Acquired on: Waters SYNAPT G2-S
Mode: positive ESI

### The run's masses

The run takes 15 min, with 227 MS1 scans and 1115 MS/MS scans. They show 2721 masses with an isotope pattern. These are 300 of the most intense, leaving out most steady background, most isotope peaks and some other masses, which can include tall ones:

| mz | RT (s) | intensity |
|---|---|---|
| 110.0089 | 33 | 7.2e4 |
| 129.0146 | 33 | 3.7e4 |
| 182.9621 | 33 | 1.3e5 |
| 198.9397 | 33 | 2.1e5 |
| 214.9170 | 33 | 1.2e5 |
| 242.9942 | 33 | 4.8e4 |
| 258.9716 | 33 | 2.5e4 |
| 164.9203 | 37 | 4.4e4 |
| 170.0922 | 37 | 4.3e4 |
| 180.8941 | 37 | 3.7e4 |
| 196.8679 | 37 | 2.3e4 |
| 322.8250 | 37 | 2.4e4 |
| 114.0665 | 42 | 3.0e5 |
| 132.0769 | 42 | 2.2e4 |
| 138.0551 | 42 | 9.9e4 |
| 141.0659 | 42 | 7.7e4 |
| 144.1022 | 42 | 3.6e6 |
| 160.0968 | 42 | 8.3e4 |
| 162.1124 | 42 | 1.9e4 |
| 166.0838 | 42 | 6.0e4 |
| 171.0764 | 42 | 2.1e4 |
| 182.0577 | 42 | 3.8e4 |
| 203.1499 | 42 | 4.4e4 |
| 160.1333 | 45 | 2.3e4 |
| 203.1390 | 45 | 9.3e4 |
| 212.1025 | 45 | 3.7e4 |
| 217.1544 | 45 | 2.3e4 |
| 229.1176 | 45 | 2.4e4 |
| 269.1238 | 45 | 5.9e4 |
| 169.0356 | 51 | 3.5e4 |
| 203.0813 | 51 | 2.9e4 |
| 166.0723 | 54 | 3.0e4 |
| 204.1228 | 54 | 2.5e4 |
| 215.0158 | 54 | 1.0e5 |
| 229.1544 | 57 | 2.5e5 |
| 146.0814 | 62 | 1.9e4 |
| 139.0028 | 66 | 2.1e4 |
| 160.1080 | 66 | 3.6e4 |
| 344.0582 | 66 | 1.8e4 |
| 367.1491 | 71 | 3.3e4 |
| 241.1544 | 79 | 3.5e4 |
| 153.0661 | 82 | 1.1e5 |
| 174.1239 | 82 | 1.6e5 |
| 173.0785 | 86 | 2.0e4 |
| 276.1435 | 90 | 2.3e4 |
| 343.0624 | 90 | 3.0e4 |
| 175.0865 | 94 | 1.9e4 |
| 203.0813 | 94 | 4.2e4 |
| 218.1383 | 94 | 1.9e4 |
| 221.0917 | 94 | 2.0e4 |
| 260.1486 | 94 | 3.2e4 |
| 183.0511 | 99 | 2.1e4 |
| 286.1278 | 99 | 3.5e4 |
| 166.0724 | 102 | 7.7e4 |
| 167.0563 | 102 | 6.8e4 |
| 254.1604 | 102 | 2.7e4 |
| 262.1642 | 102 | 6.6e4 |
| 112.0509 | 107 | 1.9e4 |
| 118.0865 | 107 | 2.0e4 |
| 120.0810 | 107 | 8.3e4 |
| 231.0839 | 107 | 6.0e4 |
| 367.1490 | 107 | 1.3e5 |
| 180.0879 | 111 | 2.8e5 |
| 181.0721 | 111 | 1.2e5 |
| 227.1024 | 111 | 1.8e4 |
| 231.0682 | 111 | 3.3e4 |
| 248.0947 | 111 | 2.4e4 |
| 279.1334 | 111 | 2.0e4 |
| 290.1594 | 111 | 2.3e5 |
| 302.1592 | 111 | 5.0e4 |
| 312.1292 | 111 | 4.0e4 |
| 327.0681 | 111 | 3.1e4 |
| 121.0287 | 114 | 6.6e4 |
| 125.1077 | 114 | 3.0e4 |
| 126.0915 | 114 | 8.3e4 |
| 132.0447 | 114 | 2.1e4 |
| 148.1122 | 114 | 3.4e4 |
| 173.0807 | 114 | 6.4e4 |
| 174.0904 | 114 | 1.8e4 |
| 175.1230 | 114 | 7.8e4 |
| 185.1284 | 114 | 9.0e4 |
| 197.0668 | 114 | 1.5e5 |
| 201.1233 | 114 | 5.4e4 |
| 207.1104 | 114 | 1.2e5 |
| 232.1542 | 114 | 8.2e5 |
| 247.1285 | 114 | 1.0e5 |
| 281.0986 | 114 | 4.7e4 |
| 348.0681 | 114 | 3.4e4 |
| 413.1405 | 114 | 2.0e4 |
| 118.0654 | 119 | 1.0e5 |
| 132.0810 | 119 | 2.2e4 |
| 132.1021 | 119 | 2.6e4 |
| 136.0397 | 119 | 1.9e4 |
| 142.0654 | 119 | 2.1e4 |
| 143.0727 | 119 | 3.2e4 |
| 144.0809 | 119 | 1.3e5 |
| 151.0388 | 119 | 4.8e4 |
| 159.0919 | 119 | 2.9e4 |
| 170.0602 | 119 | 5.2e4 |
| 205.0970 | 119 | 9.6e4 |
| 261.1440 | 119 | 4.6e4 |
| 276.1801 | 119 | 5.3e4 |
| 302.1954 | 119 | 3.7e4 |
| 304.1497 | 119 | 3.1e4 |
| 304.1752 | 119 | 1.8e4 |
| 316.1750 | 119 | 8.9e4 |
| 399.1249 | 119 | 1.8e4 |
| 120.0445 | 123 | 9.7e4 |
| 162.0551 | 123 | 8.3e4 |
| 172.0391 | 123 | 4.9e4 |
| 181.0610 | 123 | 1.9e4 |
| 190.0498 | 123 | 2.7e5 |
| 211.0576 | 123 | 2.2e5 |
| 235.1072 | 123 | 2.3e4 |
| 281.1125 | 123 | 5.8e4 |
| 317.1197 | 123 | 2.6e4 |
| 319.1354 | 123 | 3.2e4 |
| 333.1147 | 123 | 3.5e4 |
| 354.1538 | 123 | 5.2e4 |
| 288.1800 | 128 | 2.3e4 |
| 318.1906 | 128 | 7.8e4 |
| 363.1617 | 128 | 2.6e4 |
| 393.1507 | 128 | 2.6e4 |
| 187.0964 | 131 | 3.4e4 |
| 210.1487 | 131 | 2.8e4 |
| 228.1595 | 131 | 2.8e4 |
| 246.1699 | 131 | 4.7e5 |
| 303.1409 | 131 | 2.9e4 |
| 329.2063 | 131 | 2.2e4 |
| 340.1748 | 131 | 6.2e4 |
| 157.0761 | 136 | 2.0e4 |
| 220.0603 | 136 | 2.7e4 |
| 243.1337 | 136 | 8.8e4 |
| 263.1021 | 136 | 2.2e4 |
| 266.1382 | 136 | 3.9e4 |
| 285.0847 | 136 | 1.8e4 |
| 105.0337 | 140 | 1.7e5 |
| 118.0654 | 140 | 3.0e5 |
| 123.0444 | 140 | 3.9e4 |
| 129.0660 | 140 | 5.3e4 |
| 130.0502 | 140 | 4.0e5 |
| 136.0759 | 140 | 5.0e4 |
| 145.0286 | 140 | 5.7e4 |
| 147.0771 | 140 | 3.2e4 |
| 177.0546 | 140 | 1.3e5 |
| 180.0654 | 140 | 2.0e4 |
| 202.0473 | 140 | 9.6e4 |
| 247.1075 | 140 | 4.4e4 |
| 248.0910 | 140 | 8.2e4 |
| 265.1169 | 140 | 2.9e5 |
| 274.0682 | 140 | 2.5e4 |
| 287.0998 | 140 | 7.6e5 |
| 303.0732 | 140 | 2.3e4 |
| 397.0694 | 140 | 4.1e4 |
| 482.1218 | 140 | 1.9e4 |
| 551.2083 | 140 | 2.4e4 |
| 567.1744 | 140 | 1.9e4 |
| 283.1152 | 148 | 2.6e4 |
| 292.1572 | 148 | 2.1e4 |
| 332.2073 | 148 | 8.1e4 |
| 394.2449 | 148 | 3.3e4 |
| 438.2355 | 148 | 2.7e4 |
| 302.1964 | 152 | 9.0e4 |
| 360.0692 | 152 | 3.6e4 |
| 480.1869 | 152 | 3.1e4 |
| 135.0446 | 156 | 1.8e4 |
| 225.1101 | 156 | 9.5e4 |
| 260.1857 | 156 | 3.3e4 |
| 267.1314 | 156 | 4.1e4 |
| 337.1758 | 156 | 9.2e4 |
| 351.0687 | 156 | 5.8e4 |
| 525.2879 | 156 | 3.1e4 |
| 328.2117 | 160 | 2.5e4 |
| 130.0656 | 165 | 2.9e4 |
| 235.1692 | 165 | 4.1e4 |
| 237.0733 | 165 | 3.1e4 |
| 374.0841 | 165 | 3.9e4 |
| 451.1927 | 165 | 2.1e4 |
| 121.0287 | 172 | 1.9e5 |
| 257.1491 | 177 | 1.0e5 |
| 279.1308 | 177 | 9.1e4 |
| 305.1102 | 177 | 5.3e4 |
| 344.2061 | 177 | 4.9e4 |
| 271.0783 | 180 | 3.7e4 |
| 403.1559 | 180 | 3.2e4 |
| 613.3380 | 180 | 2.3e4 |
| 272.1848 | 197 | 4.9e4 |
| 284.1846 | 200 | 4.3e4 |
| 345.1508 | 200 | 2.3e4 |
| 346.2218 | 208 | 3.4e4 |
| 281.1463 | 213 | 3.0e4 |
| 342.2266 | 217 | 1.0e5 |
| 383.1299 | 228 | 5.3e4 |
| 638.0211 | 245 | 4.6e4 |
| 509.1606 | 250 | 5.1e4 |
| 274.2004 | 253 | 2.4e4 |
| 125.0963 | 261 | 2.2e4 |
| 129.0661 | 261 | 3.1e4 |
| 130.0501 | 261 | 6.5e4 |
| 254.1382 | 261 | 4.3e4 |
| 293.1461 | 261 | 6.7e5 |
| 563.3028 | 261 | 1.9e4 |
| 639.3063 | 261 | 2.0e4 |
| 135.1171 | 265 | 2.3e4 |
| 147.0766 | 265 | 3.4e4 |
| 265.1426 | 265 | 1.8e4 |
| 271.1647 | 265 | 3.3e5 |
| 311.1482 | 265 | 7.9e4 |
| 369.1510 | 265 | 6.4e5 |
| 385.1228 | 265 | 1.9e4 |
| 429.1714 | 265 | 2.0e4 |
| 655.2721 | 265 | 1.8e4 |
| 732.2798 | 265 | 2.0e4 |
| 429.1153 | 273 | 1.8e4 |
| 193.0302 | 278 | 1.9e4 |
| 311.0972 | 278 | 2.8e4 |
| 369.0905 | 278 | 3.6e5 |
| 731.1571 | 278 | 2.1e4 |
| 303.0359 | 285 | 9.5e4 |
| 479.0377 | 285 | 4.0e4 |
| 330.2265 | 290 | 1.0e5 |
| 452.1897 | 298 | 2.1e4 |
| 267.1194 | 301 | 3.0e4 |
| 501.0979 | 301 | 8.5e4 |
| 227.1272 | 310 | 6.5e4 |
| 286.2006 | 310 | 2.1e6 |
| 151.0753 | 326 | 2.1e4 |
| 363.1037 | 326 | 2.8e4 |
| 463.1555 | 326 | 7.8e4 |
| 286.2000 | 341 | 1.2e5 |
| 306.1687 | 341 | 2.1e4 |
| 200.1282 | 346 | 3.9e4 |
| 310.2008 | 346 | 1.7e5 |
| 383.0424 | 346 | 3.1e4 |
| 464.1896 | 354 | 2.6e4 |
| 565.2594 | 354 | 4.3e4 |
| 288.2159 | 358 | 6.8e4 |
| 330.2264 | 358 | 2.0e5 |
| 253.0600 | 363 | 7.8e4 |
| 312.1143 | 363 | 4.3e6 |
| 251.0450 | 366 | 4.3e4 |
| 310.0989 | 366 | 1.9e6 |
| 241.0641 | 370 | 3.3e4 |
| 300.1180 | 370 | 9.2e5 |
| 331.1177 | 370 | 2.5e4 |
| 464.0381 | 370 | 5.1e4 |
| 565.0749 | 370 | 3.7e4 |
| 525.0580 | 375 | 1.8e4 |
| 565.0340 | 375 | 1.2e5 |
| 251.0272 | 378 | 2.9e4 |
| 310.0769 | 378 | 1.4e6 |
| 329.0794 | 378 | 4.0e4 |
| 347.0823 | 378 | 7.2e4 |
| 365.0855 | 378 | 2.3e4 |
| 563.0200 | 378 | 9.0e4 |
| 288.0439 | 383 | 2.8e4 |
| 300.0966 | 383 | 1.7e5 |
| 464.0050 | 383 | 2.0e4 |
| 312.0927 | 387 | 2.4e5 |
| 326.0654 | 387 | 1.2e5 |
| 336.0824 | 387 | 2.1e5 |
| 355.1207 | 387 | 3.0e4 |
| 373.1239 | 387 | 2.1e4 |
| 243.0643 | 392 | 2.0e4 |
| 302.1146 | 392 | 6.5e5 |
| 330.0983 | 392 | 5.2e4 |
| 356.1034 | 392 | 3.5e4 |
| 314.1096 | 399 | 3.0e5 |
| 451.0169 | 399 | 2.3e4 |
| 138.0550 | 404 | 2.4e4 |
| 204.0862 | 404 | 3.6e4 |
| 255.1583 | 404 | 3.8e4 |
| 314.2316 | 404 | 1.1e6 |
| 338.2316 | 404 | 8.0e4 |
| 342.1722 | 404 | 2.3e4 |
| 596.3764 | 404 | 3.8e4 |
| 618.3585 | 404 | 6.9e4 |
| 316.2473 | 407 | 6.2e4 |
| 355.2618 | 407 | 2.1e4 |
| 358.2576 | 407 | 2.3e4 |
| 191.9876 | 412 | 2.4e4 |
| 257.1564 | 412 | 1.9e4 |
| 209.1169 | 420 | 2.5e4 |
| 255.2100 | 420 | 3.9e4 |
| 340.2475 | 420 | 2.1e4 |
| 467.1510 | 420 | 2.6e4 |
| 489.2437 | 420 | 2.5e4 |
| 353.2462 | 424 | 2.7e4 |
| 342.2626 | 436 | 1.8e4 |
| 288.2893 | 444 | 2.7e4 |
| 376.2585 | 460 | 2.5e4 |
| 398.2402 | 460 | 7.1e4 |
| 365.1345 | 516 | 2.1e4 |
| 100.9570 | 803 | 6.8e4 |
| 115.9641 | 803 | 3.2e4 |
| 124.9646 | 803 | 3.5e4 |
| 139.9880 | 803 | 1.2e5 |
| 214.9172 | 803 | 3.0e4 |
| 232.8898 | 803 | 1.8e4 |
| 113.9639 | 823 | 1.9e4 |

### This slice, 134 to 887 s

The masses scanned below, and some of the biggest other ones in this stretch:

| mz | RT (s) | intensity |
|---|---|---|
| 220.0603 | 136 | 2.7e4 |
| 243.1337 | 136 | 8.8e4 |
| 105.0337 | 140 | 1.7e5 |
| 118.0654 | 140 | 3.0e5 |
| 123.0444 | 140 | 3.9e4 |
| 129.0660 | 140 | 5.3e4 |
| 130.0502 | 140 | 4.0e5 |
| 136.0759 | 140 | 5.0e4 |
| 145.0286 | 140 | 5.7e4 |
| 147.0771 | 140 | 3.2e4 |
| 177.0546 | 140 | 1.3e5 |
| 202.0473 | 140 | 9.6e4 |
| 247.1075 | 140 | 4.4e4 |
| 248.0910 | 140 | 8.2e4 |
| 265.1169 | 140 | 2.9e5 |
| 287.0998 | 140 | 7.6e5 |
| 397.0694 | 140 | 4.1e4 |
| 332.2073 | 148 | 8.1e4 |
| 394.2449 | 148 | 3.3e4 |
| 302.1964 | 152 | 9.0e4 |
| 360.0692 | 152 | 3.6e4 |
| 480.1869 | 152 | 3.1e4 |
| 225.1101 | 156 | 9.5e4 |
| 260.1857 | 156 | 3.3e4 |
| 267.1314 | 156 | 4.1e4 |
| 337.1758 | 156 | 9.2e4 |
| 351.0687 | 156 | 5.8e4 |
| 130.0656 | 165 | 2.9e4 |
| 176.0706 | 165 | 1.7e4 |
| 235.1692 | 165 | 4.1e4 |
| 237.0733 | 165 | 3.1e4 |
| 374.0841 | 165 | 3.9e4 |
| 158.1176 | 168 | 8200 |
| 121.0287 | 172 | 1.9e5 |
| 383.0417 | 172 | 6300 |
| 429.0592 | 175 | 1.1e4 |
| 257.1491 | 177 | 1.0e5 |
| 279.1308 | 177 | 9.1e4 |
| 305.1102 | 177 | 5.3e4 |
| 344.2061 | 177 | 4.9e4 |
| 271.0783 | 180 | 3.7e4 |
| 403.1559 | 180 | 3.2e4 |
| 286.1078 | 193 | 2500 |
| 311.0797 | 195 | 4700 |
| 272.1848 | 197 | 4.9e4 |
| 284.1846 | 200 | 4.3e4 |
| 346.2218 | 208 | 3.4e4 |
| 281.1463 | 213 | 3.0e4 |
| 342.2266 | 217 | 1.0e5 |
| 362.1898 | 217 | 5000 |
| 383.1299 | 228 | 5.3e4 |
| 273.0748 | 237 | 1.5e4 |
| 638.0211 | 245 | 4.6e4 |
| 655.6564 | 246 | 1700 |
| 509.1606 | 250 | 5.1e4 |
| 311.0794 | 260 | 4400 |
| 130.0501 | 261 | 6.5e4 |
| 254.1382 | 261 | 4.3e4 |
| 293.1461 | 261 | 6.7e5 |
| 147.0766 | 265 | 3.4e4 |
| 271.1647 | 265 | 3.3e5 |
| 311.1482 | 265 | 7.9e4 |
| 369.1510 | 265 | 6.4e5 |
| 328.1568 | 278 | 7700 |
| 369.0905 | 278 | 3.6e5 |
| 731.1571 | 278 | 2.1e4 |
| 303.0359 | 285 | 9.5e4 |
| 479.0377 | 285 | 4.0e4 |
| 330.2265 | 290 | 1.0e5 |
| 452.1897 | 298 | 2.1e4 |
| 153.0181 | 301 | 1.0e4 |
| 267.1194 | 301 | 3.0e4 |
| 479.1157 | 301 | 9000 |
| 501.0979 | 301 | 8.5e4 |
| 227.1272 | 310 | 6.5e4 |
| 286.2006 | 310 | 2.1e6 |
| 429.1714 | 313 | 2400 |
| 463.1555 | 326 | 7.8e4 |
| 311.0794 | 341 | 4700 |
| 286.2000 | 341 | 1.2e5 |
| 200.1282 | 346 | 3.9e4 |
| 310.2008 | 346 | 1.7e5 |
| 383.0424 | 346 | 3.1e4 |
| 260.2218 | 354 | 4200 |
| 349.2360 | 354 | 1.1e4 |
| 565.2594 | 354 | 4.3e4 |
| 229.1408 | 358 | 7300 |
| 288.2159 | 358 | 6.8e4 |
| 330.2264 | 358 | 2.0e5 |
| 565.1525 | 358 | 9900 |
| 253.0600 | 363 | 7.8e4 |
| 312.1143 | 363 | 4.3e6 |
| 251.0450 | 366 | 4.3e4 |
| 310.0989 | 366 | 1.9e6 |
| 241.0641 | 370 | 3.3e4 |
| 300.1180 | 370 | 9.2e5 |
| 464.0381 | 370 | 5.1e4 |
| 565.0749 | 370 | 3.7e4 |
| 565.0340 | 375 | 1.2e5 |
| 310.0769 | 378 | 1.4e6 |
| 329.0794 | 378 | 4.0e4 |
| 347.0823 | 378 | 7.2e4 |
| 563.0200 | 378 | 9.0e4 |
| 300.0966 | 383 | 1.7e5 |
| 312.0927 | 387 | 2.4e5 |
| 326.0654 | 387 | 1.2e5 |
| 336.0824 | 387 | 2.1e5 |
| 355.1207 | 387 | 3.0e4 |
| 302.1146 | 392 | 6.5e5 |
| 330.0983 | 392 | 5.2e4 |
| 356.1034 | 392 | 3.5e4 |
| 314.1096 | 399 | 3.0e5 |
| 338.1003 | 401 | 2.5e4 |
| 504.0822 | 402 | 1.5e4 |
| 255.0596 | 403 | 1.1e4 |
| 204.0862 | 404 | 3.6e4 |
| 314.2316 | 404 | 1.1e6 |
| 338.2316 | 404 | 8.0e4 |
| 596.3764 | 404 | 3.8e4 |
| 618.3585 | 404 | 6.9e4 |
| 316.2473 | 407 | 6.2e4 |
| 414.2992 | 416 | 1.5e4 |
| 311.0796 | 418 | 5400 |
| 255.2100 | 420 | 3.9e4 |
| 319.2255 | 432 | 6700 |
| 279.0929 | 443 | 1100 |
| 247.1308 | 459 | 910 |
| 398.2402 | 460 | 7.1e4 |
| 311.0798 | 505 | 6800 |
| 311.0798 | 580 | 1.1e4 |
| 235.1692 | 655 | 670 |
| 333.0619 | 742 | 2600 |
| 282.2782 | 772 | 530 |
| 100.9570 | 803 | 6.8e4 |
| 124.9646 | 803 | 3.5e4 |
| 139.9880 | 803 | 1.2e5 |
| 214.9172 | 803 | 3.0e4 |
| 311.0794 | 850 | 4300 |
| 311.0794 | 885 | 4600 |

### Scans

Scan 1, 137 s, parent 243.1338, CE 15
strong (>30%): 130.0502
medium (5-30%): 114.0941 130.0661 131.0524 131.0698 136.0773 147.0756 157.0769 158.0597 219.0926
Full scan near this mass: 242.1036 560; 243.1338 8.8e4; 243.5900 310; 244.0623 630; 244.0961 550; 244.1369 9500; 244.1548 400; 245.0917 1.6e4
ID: C11H19N2O4+; most likely C11H18N2O4 as [M+H]+. No structure assigned. Confidence 0.89. Class: Carboxylic acids and derivatives.
Structure candidates for C11H18N2O4 [M+H]+, most likely first: C=CCCCC(=O)NC(CCC(N)=O)C(=O)O (in silico) (16%); not listed (84%)
Assigned peaks: 158.0597 C10H8NO+; 157.0769 C10H9N2+; 147.0756 C5H11N2O3+ (loss of C6H8O); 130.0661 C9H8N+; 130.0502 C5H8NO3+

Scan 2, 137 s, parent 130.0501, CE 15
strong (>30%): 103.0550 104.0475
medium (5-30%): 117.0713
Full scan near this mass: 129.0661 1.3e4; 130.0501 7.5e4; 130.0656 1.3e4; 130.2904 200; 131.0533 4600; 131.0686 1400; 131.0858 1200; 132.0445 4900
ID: Ion formula probably C5H8NO3+. This scan alone may not settle the call.

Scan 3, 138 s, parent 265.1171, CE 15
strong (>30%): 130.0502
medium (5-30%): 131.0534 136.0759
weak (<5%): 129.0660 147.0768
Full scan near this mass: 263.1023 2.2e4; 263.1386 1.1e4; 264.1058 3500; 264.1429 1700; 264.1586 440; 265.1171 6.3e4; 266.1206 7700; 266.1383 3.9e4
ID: Elutes with scan 1, and together they fit one molecule, C11H18N2O4, as [M+H]+ there and [M+Na]+ here. That would make the ion C11H18N2NaO4+.
Assigned peaks: 136.0759 C8H10NO+; 130.0502 C5H8NO3+; 129.0660 C5H9N2O2+

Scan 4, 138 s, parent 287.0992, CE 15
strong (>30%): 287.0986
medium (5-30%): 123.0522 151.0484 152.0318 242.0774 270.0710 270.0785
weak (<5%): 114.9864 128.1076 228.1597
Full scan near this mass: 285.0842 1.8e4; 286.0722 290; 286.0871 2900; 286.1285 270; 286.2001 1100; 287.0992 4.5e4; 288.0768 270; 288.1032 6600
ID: Elutes with scan 1, and together they fit one molecule, C11H18N2O4, as [M+H]+ there and [M+2Na-H]+ here. Without that clue: Ion formula probably C13H16N2NaO4+. Confidence 0.89. Class: Carboxylic acids and derivatives.
Structure candidates for C13H16N2O4 [M+Na]+, most likely first: Phenylacetylglutamine, NC(=O)CCC(NC(=O)Cc1ccccc1)C(=O)O (25%); not listed (75%)
Assigned peaks: 287.0986 C13H16N2NaO4+ (precursor); 242.0774 C12H13NNaO3+ (loss of CH3NO); 152.0318 C5H7NNaO3+; 151.0484 C5H8N2NaO2+; 128.1076 C7H14NO+; 123.0522 C4H8N2NaO+

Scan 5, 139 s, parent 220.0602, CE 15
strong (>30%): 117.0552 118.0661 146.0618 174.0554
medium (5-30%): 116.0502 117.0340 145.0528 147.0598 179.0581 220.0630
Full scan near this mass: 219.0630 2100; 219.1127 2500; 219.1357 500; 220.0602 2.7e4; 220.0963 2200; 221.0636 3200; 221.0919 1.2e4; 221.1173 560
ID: Ion formula probably C11H10NO4+. Confidence 0.84.
Assigned peaks: 220.0630 C11H10NO4+ (precursor); 174.0554 C10H8NO2+ (loss of CH2O2); 118.0661 C8H8N+; 117.0340 C8H5O+; 116.0502 C8H6N+

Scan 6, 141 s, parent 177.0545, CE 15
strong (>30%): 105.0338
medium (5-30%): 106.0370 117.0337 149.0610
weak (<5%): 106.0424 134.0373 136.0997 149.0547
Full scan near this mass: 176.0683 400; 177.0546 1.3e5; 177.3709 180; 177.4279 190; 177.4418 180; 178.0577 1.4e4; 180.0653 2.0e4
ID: Ion formula C10H9O3+; adduct and structure open. Confidence 0.97.
Assigned peaks: 149.0610 C9H9O2+ (loss of CO); 117.0337 C8H5O+ (loss of C2H4O2); 105.0338 C7H5O+ (loss of C3H4O2)

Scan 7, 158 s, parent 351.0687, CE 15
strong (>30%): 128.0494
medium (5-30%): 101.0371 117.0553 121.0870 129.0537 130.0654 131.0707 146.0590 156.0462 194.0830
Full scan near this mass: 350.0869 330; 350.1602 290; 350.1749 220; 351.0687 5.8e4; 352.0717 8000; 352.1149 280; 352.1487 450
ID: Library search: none. No formula scored well. Fragments with one fitting formula: 130.0654 C9H8N+, 128.0494 C9H6N+, 117.0553 C5H9O3+. Often a marker: 130.0654 (indole methylene); isomers are possible.

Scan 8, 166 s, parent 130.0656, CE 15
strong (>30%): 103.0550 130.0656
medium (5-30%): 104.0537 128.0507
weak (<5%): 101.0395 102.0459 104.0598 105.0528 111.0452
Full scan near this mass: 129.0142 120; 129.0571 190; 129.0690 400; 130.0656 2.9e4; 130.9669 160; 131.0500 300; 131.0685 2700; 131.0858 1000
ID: Ion formula C9H8N+; adduct and structure open. Confidence 1.00.
Assigned peaks: 130.0656 C9H8N+ (precursor); 103.0550 C8H7+ (loss of HCN); 101.0395 C8H5+ (loss of CH3N)

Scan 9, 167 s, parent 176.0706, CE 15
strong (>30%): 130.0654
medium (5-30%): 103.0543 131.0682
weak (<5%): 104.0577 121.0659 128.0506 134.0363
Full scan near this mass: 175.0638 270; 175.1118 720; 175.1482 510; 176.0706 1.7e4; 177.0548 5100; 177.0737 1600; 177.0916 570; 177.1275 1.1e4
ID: C10H10NO2+; most likely C10H9NO2 as [M+H]+. No structure assigned. Confidence 1.00. Class: Indoles and derivatives.
Structure candidates for C10H9NO2 [M+H]+, most likely first: Indole-3-acetic acid, O=C(O)Cc1c[nH]c2ccccc12 (35%); not listed (65%)
Assigned peaks: 130.0654 C9H8N+ (loss of CH2O2); 103.0543 C8H7+ (loss of C2H3NO2)

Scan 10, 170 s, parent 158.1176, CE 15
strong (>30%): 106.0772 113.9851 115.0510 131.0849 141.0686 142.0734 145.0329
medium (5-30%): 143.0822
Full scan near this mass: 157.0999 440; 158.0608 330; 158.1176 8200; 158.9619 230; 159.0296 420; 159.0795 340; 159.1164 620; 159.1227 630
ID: Ion formula probably C8H16NO2+. Much of the strong signal is not assigned to this ion.

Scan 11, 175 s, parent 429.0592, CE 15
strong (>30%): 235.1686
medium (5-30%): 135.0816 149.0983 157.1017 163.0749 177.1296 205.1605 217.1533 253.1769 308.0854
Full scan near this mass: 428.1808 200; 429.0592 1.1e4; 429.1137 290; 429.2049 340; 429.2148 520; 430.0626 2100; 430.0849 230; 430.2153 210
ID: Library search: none. No formula scored well. Fragments with one fitting formula: 157.1017 C12H13+, 135.0816 C9H11O+.

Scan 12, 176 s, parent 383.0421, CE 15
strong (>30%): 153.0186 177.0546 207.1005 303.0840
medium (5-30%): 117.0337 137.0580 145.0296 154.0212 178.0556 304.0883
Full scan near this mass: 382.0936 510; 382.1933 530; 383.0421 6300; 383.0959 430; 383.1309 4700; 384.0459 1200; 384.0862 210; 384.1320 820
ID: C16H15O9S+; most likely C16H14O9S as [M+H]+. No structure assigned. Confidence 0.94.
Structure candidates for C16H14O9S [M+H]+, most likely first: Hesperetin 7-sulfate, COc1ccc(C2CC(=O)c3c(O)cc(OS(=O)(=O)O)cc3O2)cc1O (9%); COc1cc(C2CC(=O)c3c(O)cc(OS(=O)(=O)O)cc3O2)ccc1O (4%); not listed (87%)
Assigned peaks: 303.0840 C16H15O6+ (loss of SO3); 177.0546 C10H9O3+; 153.0186 C7H5O4+; 145.0296 C9H5O2+; 117.0337 C8H5O+

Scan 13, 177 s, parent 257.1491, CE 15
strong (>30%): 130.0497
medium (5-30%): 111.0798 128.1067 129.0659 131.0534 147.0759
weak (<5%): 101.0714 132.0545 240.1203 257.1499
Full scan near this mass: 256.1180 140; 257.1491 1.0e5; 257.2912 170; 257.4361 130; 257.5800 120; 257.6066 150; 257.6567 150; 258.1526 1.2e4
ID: C12H21N2O4+; most likely C12H20N2O4 as [M+H]+. No structure assigned. Confidence 0.93. Class: Carboxylic acids and derivatives.
Structure candidates for C12H20N2O4 [M+H]+, most likely first: C=CCCCCC(=O)NC(CCC(N)=O)C(=O)O (in silico) (8%); N(2)-[(2E)-3-methylhex-2-enoyl]-glutamine, CCCC(C)=CC(=O)NC(CCC(N)=O)C(=O)O (3%); not listed (89%)
Assigned peaks: 257.1499 C12H21N2O4+ (precursor); 147.0759 C5H11N2O3+; 130.0497 C5H8NO3+; 129.0659 C5H9N2O2+; 128.1067 C7H14NO+; 111.0798 C7H11O+

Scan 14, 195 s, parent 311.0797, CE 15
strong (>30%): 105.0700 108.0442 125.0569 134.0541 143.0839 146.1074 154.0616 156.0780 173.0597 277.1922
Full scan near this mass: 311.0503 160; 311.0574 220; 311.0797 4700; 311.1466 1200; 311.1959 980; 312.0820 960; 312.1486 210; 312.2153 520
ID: Tentatively Sulfadimethoxine, COc1cc(NS(=O)(=O)c2ccc(N)cc2)nc(OC)n1 (C12H14N4O4S, [M+H]+).

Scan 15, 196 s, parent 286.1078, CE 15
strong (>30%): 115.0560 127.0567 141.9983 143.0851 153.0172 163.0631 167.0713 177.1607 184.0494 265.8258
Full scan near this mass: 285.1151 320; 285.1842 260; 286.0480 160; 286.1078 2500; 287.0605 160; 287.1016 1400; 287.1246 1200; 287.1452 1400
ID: Ion formula probably C16H16NO4+. Much of the strong signal is not assigned to this ion.

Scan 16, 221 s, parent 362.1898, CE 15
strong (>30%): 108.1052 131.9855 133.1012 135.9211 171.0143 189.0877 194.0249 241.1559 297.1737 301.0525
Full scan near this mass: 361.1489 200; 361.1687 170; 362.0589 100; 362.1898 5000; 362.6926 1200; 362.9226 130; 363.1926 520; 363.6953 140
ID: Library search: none. No formula scored well. Fragments with one fitting formula: 133.1012 C10H13+.

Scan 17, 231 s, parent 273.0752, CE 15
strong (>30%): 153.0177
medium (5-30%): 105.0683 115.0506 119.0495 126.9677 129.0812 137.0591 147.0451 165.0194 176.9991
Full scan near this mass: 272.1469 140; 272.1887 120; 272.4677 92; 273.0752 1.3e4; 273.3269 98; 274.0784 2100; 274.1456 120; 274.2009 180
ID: Ion formula C15H13O5+; adduct and structure open. Confidence 1.00. Class: Flavonoids.
Assigned peaks: 165.0194 C8H5O4+; 153.0177 C7H5O4+; 147.0451 C9H7O2+; 137.0591 C8H9O2+; 119.0495 C8H7O+

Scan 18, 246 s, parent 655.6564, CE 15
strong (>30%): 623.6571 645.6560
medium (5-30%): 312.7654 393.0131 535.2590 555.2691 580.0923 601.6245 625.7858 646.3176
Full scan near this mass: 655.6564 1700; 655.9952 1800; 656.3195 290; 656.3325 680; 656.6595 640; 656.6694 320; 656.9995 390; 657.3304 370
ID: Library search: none. No formula scored well. The spectrum may be mixed.

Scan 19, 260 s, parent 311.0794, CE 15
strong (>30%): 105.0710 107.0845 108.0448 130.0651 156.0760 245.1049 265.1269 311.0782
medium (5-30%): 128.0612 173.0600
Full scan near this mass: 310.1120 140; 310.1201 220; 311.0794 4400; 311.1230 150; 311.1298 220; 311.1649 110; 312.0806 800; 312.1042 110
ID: Tentatively Sulfadimethoxine, COc1cc(NS(=O)(=O)c2ccc(N)cc2)nc(OC)n1 (C12H14N4O4S, [M+H]+). Confidence 0.57.
Structure candidates for C12H14N4O4S [M+H]+, most likely first: Sulfadimethoxine, COc1cc(NS(=O)(=O)c2ccc(N)cc2)nc(OC)n1 (57%); not listed (43%)
Assigned peaks: 311.0782 C12H15N4O4S+ (precursor); 245.1049 C12H13N4O2+ (loss of H2O2S); 156.0760 C6H10N3O2+; 130.0651 C9H8N+; 108.0448 C6H6NO+; 107.0845 C8H11+; 105.0710 C8H9+

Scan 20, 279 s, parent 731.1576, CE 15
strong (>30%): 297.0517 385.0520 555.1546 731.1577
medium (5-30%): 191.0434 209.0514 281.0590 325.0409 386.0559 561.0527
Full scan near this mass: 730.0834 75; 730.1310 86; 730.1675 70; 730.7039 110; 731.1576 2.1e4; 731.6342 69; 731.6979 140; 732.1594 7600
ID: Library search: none. Ranked ion formulas (unconfirmed): C32H31N2O18+, score 0.64; C29H35N2O18S+, score 0.15. Top candidate: [M+H]+ of C32H30N2O18. Assuming C32H31N2O18+: assigned product ions: 561.0527 C24H17O16+, 297.0517 C15H9N2O5+.

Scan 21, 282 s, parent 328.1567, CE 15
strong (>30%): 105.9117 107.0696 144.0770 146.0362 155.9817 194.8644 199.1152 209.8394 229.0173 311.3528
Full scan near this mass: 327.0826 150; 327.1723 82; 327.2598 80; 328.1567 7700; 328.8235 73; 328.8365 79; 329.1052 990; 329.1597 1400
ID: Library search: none. No formula scored well. Precursor loses C5H7NO3 to 199.1152. Fragments with one fitting formula: 107.0696 C4H11O3+.

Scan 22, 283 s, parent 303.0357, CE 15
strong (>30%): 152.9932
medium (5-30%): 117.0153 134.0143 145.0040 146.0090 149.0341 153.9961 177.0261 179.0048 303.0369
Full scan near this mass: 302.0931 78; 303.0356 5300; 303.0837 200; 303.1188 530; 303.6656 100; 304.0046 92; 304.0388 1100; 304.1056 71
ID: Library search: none. Ranked ion formulas (unconfirmed): C10H11F3KN2O3+, score 0.12.

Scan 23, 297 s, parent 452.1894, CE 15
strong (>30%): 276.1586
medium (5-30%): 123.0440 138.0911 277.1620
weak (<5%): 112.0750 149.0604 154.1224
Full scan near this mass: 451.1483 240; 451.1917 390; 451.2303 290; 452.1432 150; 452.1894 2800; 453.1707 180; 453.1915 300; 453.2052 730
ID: C22H30NO9+; most likely C22H29NO9 as [M+H]+. No structure assigned. Confidence 0.93. Class: Organooxygen compounds.
Structure candidates for C22H29NO9 [M+H]+, most likely first: O=C(O)C1OC(Oc2cc(CCC=CC(=O)N3CCCCC3)ccc2O)C(O)C(O)C1O (in silico) (8%); O=C(O)C1OC(Oc2ccc(CCC=CC(=O)N3CCCCC3)cc2O)C(O)C(O)C1O (in silico) (3%); not listed (89%)
Assigned peaks: 276.1586 C16H22NO3+; 138.0911 C8H12NO+; 123.0440 C7H7O2+

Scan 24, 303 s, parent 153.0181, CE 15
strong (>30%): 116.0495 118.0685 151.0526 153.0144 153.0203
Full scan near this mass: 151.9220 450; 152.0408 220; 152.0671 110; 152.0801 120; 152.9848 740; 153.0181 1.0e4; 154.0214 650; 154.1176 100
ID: Ion formula C7H5O4+; adduct and structure open. Possibly formed in the source.

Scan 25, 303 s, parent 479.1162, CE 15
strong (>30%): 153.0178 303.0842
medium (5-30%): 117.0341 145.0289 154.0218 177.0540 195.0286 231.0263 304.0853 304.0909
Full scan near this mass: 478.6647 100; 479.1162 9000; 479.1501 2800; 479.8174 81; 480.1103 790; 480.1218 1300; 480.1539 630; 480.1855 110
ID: Ion formula C22H23O12+; adduct and structure open. Confidence 1.00. Class: Flavonoids.
Assigned peaks: 303.0842 C16H15O6+; 195.0286 C9H7O5+; 177.0540 C10H9O3+; 153.0178 C7H5O4+; 145.0289 C9H5O2+; 117.0341 C8H5O+

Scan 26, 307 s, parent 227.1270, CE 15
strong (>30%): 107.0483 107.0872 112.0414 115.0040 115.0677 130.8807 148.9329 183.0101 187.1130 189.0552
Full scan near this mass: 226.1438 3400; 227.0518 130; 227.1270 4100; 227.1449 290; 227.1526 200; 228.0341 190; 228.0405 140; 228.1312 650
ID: Ion formula probably C12H19O4+. This scan alone may not settle the call. Much of the strong signal is not assigned to this ion.

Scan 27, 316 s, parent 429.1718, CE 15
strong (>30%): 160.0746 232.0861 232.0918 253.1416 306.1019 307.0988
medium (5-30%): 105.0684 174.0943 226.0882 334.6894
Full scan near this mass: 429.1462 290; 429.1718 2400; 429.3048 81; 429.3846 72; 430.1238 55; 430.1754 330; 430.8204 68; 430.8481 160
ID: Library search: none. No formula scored well. Precursor loses C6H8O6 to 253.1416, C12H20O10 to 105.0684.

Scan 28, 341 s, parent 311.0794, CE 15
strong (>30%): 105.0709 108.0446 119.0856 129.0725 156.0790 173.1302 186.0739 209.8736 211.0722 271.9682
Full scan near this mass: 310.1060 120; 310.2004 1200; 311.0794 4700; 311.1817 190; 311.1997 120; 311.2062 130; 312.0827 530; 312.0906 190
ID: Ion formula probably C12H15N4O4S+. This scan alone may not settle the call. Confidence 0.83.
Assigned peaks: 211.0722 C9H11N2O4+; 119.0856 C9H11+; 108.0446 C6H6NO+; 105.0709 C8H9+

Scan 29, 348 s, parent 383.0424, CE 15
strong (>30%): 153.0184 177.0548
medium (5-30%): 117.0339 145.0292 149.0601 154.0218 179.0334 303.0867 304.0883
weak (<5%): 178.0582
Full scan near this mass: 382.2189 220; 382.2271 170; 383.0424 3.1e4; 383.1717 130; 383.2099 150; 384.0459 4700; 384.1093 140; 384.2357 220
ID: C16H15O9S+; most likely C16H14O9S as [M+H]+. No structure assigned. Confidence 0.99. Class: Flavonoids.
Structure candidates for C16H14O9S [M+H]+, most likely first: Hesperetin 7-sulfate, COc1ccc(C2CC(=O)c3c(O)cc(OS(=O)(=O)O)cc3O2)cc1O (9%); COc1cc(C2CC(=O)c3c(O)cc(OS(=O)(=O)O)cc3O2)ccc1O (4%); not listed (87%)
Assigned peaks: 303.0867 C16H15O6+ (loss of SO3); 179.0334 C9H7O4+; 177.0548 C10H9O3+; 153.0184 C7H5O4+; 149.0601 C9H9O2+; 145.0292 C9H5O2+; 117.0339 C8H5O+

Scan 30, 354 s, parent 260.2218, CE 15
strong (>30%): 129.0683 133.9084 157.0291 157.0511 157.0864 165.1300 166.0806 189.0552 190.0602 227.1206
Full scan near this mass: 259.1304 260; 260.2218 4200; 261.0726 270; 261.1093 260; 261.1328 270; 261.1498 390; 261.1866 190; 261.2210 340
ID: Ion formula probably C14H30NO3+. Much of the strong signal is not assigned to this ion.

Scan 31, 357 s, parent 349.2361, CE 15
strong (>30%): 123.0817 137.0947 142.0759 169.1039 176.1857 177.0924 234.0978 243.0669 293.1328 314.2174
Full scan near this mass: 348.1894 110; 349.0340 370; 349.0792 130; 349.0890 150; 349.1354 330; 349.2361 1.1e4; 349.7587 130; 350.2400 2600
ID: Ion formula probably C21H33O4+. This scan alone may not settle the call. Much of the strong signal is not assigned to this ion.

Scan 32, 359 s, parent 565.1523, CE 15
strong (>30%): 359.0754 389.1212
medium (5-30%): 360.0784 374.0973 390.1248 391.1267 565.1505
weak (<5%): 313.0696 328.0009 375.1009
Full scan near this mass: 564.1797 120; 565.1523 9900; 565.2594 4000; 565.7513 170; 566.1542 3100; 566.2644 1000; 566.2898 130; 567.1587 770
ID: C26H29O14+; most likely C26H28O14 as [M+H]+. No structure assigned. Confidence 0.95. Class: Flavonoids.
Assigned peaks: 565.1505 C26H29O14+ (precursor); 389.1212 C20H21O8+; 359.0754 C18H15O8+; 313.0696 C17H13O6+

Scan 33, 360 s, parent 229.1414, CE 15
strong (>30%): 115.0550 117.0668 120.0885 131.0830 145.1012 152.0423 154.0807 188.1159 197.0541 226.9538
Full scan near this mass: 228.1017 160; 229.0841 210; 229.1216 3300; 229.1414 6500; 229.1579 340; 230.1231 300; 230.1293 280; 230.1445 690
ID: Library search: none. No formula scored well.

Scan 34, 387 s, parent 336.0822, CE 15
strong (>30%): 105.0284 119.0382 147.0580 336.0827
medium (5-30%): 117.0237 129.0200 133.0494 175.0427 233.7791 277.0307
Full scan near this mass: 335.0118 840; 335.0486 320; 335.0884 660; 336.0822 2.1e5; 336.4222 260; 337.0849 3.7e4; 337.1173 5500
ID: Formula only (level 4): C15H14FN3O3S, [M+H]+.
Assigned peaks: 336.0827 C15H15FN3O3S+ (precursor); 175.0427 C7H11O3S+; 133.0494 C6H10FS+; 105.0284 C2H5N2O3+

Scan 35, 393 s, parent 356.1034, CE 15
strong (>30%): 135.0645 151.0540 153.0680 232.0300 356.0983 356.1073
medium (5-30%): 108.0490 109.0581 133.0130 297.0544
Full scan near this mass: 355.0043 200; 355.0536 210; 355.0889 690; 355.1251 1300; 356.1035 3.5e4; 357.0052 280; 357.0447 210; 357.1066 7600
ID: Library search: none. No formula scored well.

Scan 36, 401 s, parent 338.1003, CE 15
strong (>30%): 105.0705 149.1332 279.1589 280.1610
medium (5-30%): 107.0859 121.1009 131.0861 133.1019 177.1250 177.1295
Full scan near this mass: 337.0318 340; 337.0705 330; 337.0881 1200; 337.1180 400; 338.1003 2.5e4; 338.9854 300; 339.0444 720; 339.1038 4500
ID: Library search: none. No formula scored well. Fragments with one fitting formula: 133.1019 C10H13+, 131.0861 C10H11+, 107.0859 C8H11+, 105.0705 C8H9+.

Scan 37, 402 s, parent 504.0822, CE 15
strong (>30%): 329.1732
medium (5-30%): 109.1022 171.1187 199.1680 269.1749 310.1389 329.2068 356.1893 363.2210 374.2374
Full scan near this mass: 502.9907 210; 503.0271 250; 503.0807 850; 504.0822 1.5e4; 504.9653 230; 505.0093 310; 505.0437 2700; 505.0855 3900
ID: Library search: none. No formula scored well. Fragments with one fitting formula: 109.1022 C8H13+.

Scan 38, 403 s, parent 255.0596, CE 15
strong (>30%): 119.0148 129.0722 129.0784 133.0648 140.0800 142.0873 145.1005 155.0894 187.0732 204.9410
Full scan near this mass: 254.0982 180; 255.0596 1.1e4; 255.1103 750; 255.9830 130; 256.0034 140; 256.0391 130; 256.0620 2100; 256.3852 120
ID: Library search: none. No formula scored well.

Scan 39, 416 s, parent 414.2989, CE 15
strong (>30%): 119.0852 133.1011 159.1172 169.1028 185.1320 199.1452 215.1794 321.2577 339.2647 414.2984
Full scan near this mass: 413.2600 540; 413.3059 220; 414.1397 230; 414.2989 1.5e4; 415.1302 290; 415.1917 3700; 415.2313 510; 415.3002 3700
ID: Ion formula C26H40NO3+; adduct and structure open. Confidence 0.97.
Assigned peaks: 414.2984 C26H40NO3+ (precursor); 321.2577 C24H33+ (loss of C2H7NO3); 215.1794 C16H23+; 185.1320 C14H17+; 169.1028 C13H13+; 159.1172 C12H15+; 133.1011 C10H13+; 119.0852 C9H11+

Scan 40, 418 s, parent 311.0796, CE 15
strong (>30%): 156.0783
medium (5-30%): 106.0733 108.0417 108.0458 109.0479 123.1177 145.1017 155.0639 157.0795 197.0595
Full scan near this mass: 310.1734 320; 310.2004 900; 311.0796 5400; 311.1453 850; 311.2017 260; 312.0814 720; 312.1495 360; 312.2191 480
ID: Tentatively Sulfadimethoxine, COc1cc(NS(=O)(=O)c2ccc(N)cc2)nc(OC)n1 (C12H14N4O4S, [M+H]+). Confidence 0.57. Class: Benzene and substituted derivatives.
Structure candidates for C12H14N4O4S [M+H]+, most likely first: Sulfadimethoxine, COc1cc(NS(=O)(=O)c2ccc(N)cc2)nc(OC)n1 (57%); Sulfadoxine, COc1ncnc(NS(=O)(=O)c2ccc(N)cc2)c1OC (12%); sulphamoprine, COc1cc(OC)nc(NS(=O)(=O)c2ccc(N)cc2)n1 (6%); not listed (25%)
Assigned peaks: 155.0639 C7H11N2S+; 123.1177 C9H15+; 108.0458 C6H6NO+

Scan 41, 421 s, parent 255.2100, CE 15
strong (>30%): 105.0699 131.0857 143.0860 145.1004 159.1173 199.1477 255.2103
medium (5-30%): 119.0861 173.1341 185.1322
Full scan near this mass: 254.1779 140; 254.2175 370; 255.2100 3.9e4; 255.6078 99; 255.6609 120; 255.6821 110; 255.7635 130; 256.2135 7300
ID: Ion formula C19H27+; adduct and structure open. Confidence 0.97.
Assigned peaks: 255.2103 C19H27+ (precursor); 199.1477 C15H19+ (loss of C4H8); 185.1322 C14H17+ (loss of C5H10); 173.1341 C13H17+ (loss of C6H10); 159.1173 C12H15+ (loss of C7H12); 145.1004 C11H13+; 143.0860 C11H11+; 131.0857 C10H11+; 119.0861 C9H11+; 105.0699 C8H9+

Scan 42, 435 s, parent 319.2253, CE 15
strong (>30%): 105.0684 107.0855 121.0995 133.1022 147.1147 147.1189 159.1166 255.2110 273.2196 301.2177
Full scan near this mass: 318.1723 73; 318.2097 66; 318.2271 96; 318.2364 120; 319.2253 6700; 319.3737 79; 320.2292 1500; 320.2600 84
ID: Ion formula C20H31O3+; adduct and structure open. Confidence 1.00.
Structure candidates for C20H30O3 [M+H]+, most likely first: Isosteviol, CC12CCC3C(CCC4C(C)(C(=O)O)CCCC34C)(CC1=O)C2 (10%); not listed (90%)
Assigned peaks: 301.2177 C20H29O2+ (loss of H2O); 273.2196 C19H29O+ (loss of CH2O2); 255.2110 C19H27+ (loss of CH2O2 + H2O); 159.1166 C12H15+; 133.1022 C10H13+; 107.0855 C8H11+

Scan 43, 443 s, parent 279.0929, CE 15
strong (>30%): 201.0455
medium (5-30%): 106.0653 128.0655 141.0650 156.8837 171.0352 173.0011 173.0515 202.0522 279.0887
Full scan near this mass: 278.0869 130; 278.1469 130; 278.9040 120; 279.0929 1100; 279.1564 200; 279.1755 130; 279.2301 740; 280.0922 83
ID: Tentatively Triphenylphosphine oxide, O=P(c1ccccc1)(c1ccccc1)c1ccccc1 (C18H15OP, [M+H]+). The spectrum may be mixed.

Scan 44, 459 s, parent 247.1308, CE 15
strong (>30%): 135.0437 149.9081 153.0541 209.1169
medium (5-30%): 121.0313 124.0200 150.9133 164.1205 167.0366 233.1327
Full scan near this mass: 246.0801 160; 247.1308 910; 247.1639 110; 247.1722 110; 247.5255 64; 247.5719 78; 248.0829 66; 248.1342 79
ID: Ion formula probably C13H20NaO3+. This ion alone may not settle the call. Confidence 0.70. The spectrum may be mixed.
Assigned peaks: 209.1169 C12H17O3+ (loss of CH3Na); 153.0541 C8H9O3+ (loss of C5H11Na); 135.0437 C8H7O2+

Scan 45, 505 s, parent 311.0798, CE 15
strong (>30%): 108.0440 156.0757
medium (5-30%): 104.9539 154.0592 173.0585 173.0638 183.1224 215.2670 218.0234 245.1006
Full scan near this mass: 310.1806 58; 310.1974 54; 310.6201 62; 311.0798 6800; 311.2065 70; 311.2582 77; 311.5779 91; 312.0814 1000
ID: Tentatively Sulfadimethoxine, COc1cc(NS(=O)(=O)c2ccc(N)cc2)nc(OC)n1 (C12H14N4O4S, [M+H]+). Confidence 0.61.
Structure candidates for C12H14N4O4S [M+H]+, most likely first: Sulfadimethoxine, COc1cc(NS(=O)(=O)c2ccc(N)cc2)nc(OC)n1 (61%); Sulfadoxine, COc1ncnc(NS(=O)(=O)c2ccc(N)cc2)c1OC (13%); sulphamoprine, COc1cc(OC)nc(NS(=O)(=O)c2ccc(N)cc2)n1 (10%); not listed (16%)
Assigned peaks: 218.0234 C6H8N3O4S+ (loss of C6H7N); 173.0638 C8H13O2S+; 156.0757 C6H10N3O2+; 108.0440 C6H6NO+

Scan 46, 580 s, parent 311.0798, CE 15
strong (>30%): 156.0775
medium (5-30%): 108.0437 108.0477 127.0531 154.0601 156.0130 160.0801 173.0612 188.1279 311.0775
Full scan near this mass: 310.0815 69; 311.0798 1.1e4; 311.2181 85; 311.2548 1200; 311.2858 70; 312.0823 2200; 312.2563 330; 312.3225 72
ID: Tentatively Sulfadimethoxine, COc1cc(NS(=O)(=O)c2ccc(N)cc2)nc(OC)n1 (C12H14N4O4S, [M+H]+). Confidence 0.59. Class: Benzene and substituted derivatives.
Structure candidates for C12H14N4O4S [M+H]+, most likely first: Sulfadimethoxine, COc1cc(NS(=O)(=O)c2ccc(N)cc2)nc(OC)n1 (59%); Sulfadoxine, COc1ncnc(NS(=O)(=O)c2ccc(N)cc2)c1OC (13%); sulphamoprine, COc1cc(OC)nc(NS(=O)(=O)c2ccc(N)cc2)n1 (11%); not listed (17%)
Assigned peaks: 311.0775 C12H15N4O4S+ (precursor); 156.0775 C6H10N3O2+; 154.0601 C6H8N3O2+; 127.0531 C10H7+; 108.0477 C3H10NOS+; 108.0437 C6H6NO+

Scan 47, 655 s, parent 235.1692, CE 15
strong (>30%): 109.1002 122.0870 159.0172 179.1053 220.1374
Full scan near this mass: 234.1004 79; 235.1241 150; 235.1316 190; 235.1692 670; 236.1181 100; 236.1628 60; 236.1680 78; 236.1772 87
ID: Ion formula probably C15H23O2+. The spectrum may be mixed.

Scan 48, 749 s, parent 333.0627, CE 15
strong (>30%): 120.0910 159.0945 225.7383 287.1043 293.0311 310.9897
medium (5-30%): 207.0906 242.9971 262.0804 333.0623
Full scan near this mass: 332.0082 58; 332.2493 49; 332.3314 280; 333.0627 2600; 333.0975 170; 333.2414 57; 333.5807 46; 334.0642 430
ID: Ion formula C12H14N4NaO4S+; adduct and structure open. This ion alone may not settle the call.

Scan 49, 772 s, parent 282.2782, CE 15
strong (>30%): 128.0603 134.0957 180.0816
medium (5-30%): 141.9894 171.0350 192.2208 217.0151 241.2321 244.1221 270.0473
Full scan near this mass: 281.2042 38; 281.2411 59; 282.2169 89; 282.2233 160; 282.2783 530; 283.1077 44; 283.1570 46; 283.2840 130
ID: Ion formula probably C18H36NO+. This scan alone may not settle the call. Much of the strong signal is not assigned to this ion.

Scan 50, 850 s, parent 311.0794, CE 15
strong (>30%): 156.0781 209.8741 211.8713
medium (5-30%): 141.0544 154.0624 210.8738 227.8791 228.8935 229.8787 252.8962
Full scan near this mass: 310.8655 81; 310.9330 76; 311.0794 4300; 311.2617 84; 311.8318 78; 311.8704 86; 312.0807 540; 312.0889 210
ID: Ion formula probably C12H15N4O4S+. Much of the strong signal is not assigned to this ion.

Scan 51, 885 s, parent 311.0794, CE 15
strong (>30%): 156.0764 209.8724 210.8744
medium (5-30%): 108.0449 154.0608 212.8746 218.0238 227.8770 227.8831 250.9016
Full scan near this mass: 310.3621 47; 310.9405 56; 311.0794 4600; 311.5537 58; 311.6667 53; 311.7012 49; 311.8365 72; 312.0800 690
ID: Ion formula probably C12H15N4O4S+. Much of the strong signal is not assigned to this ion.

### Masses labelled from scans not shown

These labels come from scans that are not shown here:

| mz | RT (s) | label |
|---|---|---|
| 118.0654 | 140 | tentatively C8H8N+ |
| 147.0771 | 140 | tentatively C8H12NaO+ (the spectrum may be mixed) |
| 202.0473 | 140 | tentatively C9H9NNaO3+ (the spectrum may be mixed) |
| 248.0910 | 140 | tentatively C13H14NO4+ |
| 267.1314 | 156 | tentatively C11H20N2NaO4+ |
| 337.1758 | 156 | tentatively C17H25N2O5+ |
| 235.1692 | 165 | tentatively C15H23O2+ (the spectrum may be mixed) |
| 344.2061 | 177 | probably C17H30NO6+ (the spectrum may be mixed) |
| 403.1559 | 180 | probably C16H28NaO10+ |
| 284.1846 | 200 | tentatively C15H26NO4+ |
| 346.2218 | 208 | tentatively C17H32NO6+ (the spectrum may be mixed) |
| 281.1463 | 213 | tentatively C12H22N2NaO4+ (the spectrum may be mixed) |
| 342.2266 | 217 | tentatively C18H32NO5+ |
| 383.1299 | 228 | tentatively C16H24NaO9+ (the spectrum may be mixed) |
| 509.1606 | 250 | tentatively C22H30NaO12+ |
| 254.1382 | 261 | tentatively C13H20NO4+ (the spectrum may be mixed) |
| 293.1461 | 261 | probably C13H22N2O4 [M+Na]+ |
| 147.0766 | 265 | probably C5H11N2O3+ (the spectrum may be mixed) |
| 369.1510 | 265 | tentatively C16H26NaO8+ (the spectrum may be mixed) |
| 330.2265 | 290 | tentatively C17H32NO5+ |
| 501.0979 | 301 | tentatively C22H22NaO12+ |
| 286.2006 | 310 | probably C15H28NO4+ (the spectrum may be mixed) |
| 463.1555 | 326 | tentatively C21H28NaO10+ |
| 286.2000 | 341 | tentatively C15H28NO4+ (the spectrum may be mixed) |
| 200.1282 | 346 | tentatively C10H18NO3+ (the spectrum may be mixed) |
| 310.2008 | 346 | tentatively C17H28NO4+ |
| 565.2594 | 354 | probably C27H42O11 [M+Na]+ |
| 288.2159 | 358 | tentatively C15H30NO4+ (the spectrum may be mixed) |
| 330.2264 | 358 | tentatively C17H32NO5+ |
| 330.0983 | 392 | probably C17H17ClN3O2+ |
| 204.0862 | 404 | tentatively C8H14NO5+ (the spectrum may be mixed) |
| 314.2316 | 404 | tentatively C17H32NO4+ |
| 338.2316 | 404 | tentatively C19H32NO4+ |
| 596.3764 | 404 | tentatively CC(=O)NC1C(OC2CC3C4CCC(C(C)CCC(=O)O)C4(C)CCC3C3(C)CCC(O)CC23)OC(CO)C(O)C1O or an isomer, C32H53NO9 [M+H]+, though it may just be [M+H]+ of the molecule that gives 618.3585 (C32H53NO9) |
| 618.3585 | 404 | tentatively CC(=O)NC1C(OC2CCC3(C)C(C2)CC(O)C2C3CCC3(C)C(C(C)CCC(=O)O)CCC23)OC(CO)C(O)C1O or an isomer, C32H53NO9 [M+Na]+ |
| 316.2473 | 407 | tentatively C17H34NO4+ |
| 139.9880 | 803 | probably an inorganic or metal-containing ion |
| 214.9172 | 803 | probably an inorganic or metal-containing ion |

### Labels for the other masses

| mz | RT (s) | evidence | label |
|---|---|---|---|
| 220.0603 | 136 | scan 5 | tentatively C11H10NO4+ |
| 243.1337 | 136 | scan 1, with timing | probably [M+H]+ of the molecule that gives 265.1169 (C11H18N2O4) |
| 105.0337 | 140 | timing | probably an in-source fragment of the molecule that gives 177.0546 (C10H9O3+) |
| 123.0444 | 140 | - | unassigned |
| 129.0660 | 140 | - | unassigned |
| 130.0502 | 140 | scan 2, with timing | C5H8NO3+, probably an in-source fragment of the molecule that gives 265.1169 (C11H18N2O4) |
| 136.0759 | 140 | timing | probably an in-source fragment of the molecule that gives 265.1169 (C11H18N2O4) |
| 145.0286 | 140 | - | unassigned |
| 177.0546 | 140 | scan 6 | C10H9O3+ |
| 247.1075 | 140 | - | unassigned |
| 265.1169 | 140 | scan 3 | probably C11H18N2O4 [M+Na]+ |
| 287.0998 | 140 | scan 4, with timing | tentatively C13H16N2NaO4+, though it may just be [M+2Na-H]+ of the molecule that gives 265.1169 (C11H18N2O4) |
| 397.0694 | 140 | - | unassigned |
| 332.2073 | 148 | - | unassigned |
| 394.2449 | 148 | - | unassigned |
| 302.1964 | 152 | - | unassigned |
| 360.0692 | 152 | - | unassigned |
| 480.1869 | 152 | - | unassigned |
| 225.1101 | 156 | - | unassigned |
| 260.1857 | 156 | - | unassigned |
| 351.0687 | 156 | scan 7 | unassigned |
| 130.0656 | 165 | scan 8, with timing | C9H8N+, probably an in-source fragment of the molecule that gives 176.0706 (C10H9NO2) |
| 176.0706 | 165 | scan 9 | probably C10H9NO2 [M+H]+ |
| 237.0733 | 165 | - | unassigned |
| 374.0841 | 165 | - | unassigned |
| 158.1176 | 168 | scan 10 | tentatively C8H16NO2+ (the spectrum may be mixed) |
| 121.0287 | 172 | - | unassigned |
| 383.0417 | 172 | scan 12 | probably C16H14O9S [M+H]+ |
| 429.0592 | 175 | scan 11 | unassigned |
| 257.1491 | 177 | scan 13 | probably C12H20N2O4 [M+H]+ |
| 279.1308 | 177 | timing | probably [M+Na]+ of the molecule that gives 257.1491 (C12H20N2O4) |
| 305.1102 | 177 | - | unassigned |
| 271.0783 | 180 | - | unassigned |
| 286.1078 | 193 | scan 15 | tentatively C16H16NO4+ (the spectrum may be mixed) |
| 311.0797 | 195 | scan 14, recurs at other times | tentatively Sulfadimethoxine, C12H14N4O4S [M+H]+, often an added standard (perhaps background, or a peak's tail) |
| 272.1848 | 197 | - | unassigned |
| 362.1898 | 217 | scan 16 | unassigned |
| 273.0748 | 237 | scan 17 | C15H13O5+ |
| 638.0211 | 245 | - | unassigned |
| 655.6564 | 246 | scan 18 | unassigned |
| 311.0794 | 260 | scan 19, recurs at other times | tentatively Sulfadimethoxine, C12H14N4O4S [M+H]+, often an added standard (perhaps background, or a peak's tail) |
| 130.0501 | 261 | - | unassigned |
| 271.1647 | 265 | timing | probably [M+H]+ of the molecule that gives 293.1461 (C13H22N2O4) |
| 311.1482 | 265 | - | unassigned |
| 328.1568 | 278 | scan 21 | unassigned |
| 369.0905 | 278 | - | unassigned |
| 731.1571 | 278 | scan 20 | unassigned |
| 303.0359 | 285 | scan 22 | unassigned |
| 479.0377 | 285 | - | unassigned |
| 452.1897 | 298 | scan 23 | probably C22H29NO9 [M+H]+ |
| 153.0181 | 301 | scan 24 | probably C7H5O4+ |
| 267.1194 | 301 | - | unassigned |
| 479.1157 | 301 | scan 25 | C22H23O12+ |
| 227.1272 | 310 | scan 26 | tentatively C12H19O4+ (the spectrum may be mixed) |
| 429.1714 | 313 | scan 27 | unassigned |
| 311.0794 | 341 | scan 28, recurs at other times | tentatively C12H15N4O4S+ (perhaps background, or a peak's tail) |
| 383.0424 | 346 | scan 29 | probably C16H14O9S [M+H]+ |
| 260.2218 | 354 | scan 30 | tentatively C14H30NO3+ (the spectrum may be mixed) |
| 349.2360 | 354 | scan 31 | tentatively C21H33O4+ (the spectrum may be mixed) |
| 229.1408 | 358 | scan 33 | unassigned |
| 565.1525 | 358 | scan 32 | probably C26H28O14 [M+H]+ |
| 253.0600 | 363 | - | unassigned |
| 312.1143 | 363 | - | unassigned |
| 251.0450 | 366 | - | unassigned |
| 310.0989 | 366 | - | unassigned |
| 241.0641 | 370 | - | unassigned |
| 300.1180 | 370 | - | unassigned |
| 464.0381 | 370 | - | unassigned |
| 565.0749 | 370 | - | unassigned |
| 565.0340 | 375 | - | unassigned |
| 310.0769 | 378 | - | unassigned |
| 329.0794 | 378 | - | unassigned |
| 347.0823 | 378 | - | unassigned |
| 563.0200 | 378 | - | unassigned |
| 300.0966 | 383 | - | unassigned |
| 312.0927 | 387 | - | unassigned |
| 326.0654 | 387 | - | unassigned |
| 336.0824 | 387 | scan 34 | probably C15H14FN3O3S [M+H]+ |
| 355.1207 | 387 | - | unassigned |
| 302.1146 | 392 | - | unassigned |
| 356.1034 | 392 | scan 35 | unassigned |
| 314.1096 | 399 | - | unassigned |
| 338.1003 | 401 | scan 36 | unassigned |
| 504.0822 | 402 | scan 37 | unassigned |
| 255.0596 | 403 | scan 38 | unassigned |
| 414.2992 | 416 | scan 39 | C26H40NO3+ |
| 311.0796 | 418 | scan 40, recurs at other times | tentatively Sulfadimethoxine, C12H14N4O4S [M+H]+, often an added standard (perhaps background, or a peak's tail) |
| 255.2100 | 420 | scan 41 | C19H27+ |
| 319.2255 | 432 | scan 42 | C20H31O3+ |
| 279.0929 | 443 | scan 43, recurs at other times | tentatively Triphenylphosphine oxide, C18H15OP [M+H]+ (the spectrum may be mixed), usually a lab contaminant (perhaps background, or a peak's tail) |
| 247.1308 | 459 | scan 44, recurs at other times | tentatively C13H20NaO3+ (the spectrum may be mixed) (perhaps background, or a peak's tail) |
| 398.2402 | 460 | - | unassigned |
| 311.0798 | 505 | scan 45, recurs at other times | tentatively Sulfadimethoxine, C12H14N4O4S [M+H]+, often an added standard (perhaps background, or a peak's tail) |
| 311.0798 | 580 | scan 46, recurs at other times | tentatively Sulfadimethoxine, C12H14N4O4S [M+H]+, often an added standard (perhaps background, or a peak's tail) |
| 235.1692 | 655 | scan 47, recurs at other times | tentatively C15H23O2+ (the spectrum may be mixed) (perhaps background, or a peak's tail) |
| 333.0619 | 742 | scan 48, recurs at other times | probably C12H14N4NaO4S+ (perhaps background, or a peak's tail) |
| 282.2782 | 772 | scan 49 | tentatively C18H36NO+ (the spectrum may be mixed) |
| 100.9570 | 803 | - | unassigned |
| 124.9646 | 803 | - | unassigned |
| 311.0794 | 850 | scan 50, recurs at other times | tentatively C12H15N4O4S+ (the spectrum may be mixed) (perhaps background, or a peak's tail) |
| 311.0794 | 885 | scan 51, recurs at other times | tentatively C12H15N4O4S+ (the spectrum may be mixed) (perhaps background, or a peak's tail) |

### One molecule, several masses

- At 140 s, 4 masses probably come from one molecule, C11H18N2O4: 265.1169 [M+Na]+, 243.1337 [M+H]+, 130.0502 fragment and 136.0759 fragment.
- At 165 s, 2 masses probably come from one molecule, C10H9NO2: 176.0706 [M+H]+ and 130.0656 fragment.
- At 177 s, 2 masses probably come from one molecule, C12H20N2O4: 257.1491 [M+H]+ and 279.1308 [M+Na]+.
- At 261 s, 2 masses probably come from one molecule, C13H22N2O4: 293.1461 [M+Na]+ and 271.1647 [M+H]+.